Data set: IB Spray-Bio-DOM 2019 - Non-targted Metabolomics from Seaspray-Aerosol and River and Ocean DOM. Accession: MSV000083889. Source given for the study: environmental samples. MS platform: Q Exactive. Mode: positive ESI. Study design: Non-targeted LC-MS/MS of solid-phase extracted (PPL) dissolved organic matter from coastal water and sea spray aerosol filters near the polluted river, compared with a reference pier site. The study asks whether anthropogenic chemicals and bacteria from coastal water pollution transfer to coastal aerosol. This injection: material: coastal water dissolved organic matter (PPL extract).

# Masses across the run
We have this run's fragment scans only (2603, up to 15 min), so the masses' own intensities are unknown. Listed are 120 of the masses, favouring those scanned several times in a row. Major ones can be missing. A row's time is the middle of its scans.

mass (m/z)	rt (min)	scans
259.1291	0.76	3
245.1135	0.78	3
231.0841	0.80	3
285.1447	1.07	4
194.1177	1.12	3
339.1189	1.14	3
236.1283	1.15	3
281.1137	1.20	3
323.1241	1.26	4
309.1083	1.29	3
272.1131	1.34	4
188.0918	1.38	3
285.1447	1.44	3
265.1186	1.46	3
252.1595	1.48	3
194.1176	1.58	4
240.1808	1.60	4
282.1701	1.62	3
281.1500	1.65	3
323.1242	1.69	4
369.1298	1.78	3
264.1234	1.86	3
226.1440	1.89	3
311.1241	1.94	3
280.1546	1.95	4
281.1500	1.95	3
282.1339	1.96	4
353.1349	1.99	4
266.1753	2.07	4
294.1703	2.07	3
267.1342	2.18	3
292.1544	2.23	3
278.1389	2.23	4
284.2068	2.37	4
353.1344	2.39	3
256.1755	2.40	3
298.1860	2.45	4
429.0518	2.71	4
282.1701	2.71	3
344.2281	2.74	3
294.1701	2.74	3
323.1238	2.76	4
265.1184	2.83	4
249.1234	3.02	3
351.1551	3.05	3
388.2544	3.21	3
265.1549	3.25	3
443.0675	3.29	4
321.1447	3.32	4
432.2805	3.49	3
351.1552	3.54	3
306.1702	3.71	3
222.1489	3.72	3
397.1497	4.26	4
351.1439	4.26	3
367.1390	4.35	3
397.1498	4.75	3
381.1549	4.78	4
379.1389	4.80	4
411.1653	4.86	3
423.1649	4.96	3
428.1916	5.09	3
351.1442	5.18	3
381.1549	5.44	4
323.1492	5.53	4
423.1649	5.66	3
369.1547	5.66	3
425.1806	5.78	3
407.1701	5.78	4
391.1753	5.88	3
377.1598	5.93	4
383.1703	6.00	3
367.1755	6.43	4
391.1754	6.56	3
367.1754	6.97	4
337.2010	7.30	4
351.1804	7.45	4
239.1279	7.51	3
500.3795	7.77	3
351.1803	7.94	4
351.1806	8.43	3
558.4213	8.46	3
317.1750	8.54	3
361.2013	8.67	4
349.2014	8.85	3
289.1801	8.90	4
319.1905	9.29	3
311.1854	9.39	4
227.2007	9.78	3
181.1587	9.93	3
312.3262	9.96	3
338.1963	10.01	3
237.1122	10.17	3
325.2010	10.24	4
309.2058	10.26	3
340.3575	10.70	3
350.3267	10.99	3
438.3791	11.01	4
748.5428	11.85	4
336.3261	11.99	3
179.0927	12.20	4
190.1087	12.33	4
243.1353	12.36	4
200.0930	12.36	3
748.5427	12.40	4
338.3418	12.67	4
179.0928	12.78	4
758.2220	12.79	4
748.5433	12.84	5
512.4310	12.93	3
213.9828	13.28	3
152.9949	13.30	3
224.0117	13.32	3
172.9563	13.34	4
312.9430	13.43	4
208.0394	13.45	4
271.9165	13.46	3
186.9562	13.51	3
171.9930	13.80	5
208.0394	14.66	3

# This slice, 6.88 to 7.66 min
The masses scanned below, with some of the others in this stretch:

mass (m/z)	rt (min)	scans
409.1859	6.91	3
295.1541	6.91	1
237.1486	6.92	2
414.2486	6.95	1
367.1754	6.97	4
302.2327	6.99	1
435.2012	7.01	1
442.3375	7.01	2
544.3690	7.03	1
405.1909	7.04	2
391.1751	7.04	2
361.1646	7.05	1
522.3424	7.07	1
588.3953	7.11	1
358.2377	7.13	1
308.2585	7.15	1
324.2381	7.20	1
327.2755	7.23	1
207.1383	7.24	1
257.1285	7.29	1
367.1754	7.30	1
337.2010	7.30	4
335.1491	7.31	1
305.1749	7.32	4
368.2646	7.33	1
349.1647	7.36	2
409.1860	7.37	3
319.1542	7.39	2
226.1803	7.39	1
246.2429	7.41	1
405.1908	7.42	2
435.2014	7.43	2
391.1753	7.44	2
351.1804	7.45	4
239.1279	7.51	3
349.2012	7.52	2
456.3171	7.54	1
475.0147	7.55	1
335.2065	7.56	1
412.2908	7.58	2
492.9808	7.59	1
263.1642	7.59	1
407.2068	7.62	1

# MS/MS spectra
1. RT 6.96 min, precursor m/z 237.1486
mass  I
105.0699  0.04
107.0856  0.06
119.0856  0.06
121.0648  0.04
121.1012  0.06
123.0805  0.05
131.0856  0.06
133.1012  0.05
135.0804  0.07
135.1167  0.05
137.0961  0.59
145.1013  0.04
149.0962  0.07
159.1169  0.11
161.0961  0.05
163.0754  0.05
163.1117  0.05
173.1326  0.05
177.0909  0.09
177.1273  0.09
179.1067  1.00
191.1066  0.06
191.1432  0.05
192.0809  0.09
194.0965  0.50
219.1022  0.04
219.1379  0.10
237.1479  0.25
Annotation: Ion C14H21O3+, likely [M+H]+ of C14H20O3; structure open. Confidence 0.85.
Structure candidates for C14H20O3 [M+H]+, most likely first: CC(=O)C=C(C)C12OOC(C=C1C)CC2(C)C (39%); CC(=O)C=C(C)C12OC1(C)C1OC1CC2(C)C (7%); CC(=O)C=CC12OC1(C)C1(CCC2(C)C)CO1 (5%); other (49%)

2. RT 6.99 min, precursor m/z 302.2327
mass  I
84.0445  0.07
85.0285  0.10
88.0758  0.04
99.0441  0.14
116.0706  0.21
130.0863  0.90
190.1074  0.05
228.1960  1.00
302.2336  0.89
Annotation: Fragments: 228.1960 C13H26NO2+, 130.0863 C6H12NO2+, 116.0706 C5H10NO2+, 99.0441 C5H7O2+, 85.0285 C4H5O2+, 84.0445 C4H6NO+. Composition C16H32NO4+; not identified further. Confidence 1.00.

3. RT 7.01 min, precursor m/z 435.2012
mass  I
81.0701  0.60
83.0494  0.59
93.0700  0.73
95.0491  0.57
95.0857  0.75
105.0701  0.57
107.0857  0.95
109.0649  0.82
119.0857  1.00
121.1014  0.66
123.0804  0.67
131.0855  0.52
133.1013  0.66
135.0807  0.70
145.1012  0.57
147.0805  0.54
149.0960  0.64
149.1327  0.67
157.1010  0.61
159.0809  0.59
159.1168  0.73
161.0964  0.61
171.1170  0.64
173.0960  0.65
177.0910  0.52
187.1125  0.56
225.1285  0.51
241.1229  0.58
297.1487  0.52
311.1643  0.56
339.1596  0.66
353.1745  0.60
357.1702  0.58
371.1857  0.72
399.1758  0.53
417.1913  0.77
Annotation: Assigned ions: 417.1913 C23H29O7+, 119.0857 C9H11+, 109.0649 C7H9O+, 107.0857 C8H11+, 95.0857 C7H11+, 93.0700 C7H9+. Composition C23H31O8+; not identified further. Confidence 0.99.

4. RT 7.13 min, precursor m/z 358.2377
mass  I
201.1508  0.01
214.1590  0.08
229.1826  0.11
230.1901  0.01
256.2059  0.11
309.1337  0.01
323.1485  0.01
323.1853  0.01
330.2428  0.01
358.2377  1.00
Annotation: Assigned ions: 330.2428 C21H32NO2+, 256.2059 C18H26N+, 230.1901 C16H24N+, 214.1590 C15H20N+. Ion formula probably C22H32NO3+. Confidence 0.82.

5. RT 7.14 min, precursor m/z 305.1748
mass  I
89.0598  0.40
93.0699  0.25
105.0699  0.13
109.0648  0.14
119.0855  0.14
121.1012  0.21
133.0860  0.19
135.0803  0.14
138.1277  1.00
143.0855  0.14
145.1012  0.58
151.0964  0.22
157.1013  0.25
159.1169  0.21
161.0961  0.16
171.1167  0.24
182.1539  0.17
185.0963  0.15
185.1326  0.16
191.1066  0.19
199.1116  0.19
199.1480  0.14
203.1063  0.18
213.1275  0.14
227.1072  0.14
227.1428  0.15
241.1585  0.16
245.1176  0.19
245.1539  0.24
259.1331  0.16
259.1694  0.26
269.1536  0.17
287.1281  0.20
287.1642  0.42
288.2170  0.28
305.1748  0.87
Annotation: Composition C18H25O4+; not identified further. Confidence 1.00.

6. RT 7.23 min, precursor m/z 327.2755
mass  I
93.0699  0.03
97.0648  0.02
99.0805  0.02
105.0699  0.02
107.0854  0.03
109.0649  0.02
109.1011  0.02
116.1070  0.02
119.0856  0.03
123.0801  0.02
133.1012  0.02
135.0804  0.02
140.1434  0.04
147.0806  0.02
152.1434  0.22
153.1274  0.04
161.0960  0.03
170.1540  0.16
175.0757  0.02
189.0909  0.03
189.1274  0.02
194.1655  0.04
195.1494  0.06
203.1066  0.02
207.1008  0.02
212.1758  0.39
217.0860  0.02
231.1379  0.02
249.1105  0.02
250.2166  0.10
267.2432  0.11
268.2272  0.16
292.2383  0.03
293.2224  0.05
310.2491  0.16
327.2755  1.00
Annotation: Ion C17H35N4O2+, likely [M+H]+ of C17H34N4O2; structure open. Confidence 0.95.

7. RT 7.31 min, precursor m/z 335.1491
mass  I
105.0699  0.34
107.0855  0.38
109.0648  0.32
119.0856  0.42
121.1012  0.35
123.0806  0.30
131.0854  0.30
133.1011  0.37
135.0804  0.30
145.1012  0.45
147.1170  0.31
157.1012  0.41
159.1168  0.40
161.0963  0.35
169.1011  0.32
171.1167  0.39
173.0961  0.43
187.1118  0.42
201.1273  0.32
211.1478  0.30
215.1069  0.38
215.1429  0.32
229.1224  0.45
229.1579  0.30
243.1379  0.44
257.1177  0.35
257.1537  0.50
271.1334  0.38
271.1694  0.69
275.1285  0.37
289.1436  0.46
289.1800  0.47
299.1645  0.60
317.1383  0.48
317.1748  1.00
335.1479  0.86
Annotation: Peaks explained: 317.1383 C18H21O5+, 257.1537 C17H21O2+. Composition C18H23O6+; not identified further. Confidence 0.99.

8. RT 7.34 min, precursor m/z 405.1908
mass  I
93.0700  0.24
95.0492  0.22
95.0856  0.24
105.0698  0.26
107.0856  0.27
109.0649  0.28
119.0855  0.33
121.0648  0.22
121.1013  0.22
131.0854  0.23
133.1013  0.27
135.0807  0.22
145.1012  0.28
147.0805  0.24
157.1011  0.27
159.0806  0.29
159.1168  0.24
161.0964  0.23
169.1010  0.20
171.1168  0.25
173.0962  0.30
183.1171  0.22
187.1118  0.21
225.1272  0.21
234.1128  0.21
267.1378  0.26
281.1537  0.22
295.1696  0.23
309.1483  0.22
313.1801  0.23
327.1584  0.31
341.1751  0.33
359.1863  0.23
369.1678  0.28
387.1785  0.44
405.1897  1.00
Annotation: Ion C22H29O7+, likely [M+H]+ of C22H28O7; structure open. Confidence 0.88.

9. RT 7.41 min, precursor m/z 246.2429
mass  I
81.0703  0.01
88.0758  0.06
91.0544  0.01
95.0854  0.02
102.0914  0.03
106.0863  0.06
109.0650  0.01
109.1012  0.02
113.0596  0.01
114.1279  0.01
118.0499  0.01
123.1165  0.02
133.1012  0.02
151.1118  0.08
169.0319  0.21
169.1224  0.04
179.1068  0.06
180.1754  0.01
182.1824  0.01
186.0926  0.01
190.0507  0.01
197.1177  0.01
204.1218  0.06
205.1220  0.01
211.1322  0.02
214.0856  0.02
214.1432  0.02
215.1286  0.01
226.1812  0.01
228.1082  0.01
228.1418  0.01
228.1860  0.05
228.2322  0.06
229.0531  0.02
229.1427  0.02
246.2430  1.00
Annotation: Composition C14H32NO2+; not identified further.

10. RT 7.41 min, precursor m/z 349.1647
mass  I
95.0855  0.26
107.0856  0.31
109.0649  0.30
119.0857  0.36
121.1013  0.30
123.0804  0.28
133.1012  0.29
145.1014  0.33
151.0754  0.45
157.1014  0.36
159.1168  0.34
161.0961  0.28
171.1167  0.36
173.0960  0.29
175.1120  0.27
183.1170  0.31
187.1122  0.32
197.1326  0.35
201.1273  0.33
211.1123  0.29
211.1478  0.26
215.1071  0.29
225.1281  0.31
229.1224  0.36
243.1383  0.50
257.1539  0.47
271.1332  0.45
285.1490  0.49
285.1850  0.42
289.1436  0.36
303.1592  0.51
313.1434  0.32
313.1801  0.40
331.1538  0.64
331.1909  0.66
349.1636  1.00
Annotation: Composition C19H25O6+; not identified further. Confidence 1.00.

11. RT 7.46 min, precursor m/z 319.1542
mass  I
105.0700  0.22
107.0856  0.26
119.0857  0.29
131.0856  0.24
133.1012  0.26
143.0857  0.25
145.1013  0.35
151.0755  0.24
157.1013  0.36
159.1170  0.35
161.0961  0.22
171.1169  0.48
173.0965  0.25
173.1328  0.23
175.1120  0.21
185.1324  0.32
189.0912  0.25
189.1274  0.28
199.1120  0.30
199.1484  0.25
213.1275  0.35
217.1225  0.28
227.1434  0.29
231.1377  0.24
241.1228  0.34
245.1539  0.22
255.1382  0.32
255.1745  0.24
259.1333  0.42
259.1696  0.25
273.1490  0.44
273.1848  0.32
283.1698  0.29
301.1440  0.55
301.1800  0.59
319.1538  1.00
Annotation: Composition C18H23O5+; not identified further. Confidence 1.00.

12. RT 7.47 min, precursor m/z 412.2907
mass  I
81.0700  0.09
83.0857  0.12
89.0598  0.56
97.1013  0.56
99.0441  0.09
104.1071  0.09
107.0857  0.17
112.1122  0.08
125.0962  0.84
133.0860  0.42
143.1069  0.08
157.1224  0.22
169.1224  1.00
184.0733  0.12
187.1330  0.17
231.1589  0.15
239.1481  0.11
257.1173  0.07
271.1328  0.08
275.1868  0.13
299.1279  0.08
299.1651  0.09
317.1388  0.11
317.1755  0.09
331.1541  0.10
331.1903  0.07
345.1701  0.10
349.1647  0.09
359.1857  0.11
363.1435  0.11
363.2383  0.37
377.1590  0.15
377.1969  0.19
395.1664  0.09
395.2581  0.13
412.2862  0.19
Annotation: Ion C19H42NO8+, likely [M+NH4]+ of C19H38O8; structure open. A better scan would help confirm this. Confidence 0.78.
Structure candidates for C19H38O8 [M+NH4]+, most likely first: CCCCOCCOCCOCCOCCOCCOCCC(=O)OCC (33%); CCC(C)COCCOCCOCCOCCOCCOCCC(=O)OC (3%); other (64%)

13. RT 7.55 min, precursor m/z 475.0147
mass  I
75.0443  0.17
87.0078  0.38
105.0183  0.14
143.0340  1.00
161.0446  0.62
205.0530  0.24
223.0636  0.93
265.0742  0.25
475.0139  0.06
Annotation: Reads as metal adduct ion. Confidence 0.73.

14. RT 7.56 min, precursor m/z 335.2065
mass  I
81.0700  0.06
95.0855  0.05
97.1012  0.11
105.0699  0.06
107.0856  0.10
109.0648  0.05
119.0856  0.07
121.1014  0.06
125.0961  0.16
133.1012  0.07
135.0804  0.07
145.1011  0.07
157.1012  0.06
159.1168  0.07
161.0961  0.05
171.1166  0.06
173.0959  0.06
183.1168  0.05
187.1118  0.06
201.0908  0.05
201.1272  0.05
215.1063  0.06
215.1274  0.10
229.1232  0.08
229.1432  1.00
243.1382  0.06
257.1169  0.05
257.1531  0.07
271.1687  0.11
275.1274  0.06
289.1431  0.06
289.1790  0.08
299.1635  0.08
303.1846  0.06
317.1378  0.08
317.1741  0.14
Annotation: Peaks explained: 229.1432 C12H21O4+, 125.0961 C8H13O+, 97.1012 C7H13+. [M+H]+ of C16H30O7; a weak lead is O=C(O)CCCCCCCCC(=O)OCCOCCOCCO or something close to it. Confidence 0.51.
Structure candidates for C16H30O7 [M+H]+, most likely first: O=C(O)CCCCCCCCC(=O)OCCOCCOCCO (10%); other (90%)

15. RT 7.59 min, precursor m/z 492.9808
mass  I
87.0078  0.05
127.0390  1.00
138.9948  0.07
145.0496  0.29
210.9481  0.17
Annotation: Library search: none. No formula scored well. Fragments with one fitting formula: 145.0496 C6H9O4+, 127.0390 C6H7O3+, 87.0078 C3H3O3+.

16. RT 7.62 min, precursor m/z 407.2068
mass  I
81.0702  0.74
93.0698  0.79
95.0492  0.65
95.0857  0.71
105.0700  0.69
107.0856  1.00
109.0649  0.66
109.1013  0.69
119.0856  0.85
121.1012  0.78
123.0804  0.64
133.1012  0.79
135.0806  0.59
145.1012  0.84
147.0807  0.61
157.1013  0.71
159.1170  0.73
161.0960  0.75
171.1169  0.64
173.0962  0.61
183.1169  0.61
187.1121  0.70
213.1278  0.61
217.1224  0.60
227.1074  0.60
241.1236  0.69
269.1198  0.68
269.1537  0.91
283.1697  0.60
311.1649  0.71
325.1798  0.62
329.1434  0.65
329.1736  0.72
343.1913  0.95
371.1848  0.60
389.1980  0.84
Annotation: Ion C22H31O7+, likely [M+H]+ of C22H30O7; structure open. Confidence 0.90.

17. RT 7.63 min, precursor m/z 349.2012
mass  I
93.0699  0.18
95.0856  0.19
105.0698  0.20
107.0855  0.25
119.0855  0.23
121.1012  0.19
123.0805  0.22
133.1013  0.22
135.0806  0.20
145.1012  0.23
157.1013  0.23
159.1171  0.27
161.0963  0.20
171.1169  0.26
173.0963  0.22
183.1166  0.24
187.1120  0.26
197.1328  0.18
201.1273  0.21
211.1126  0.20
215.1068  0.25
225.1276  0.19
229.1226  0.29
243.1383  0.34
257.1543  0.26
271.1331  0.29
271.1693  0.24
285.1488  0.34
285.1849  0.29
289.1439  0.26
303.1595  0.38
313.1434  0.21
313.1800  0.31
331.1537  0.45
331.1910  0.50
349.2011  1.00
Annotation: Ion C20H29O5+, likely [M+H]+ of C20H28O5; structure open. Confidence 0.89.

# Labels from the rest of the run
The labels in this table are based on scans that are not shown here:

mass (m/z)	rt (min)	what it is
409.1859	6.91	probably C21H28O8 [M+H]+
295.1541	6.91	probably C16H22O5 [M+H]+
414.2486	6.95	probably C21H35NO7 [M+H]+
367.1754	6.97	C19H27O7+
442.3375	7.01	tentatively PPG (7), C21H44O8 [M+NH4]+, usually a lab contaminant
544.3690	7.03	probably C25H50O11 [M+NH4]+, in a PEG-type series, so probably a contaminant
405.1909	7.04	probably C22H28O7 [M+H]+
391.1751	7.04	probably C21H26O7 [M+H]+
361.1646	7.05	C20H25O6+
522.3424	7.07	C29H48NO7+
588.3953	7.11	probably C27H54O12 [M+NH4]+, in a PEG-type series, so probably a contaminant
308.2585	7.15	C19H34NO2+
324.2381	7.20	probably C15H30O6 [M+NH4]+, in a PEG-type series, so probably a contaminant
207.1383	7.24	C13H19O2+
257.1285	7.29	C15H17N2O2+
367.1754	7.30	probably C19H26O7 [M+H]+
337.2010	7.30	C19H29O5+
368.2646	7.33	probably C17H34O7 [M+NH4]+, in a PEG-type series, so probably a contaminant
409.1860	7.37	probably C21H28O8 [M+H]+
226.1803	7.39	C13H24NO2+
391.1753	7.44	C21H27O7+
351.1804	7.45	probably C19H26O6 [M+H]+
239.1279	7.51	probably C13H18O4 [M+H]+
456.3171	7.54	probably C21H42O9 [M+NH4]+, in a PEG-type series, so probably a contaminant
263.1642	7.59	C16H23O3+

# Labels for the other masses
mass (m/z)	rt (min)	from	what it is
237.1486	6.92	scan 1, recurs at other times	probably C14H20O3 [M+H]+ (perhaps background, or a peak's tail)
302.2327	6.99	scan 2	C16H32NO4+
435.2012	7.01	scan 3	C23H31O8+
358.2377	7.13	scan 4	tentatively C22H32NO3+
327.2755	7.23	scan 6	probably C17H34N4O2 [M+H]+
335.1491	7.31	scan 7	C18H23O6+
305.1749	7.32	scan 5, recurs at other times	C18H25O4+ (perhaps background, or a peak's tail)
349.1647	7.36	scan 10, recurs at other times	C19H25O6+ (perhaps background, or a peak's tail)
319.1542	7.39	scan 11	C18H23O5+
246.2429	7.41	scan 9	probably C14H32NO2+
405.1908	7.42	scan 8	probably C22H28O7 [M+H]+
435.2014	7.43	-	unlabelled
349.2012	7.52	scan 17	probably C20H28O5 [M+H]+
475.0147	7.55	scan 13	probably a metal adduct ion
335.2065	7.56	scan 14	tentatively O=C(O)CCCCCCCCC(=O)OCCOCCOCCO or an isomer, C16H30O7 [M+H]+, usually a lab contaminant
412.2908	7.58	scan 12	probably C19H38O8 [M+NH4]+, in a PEG-type series, so probably a contaminant
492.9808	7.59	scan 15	unlabelled
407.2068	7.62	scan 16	probably C22H30O7 [M+H]+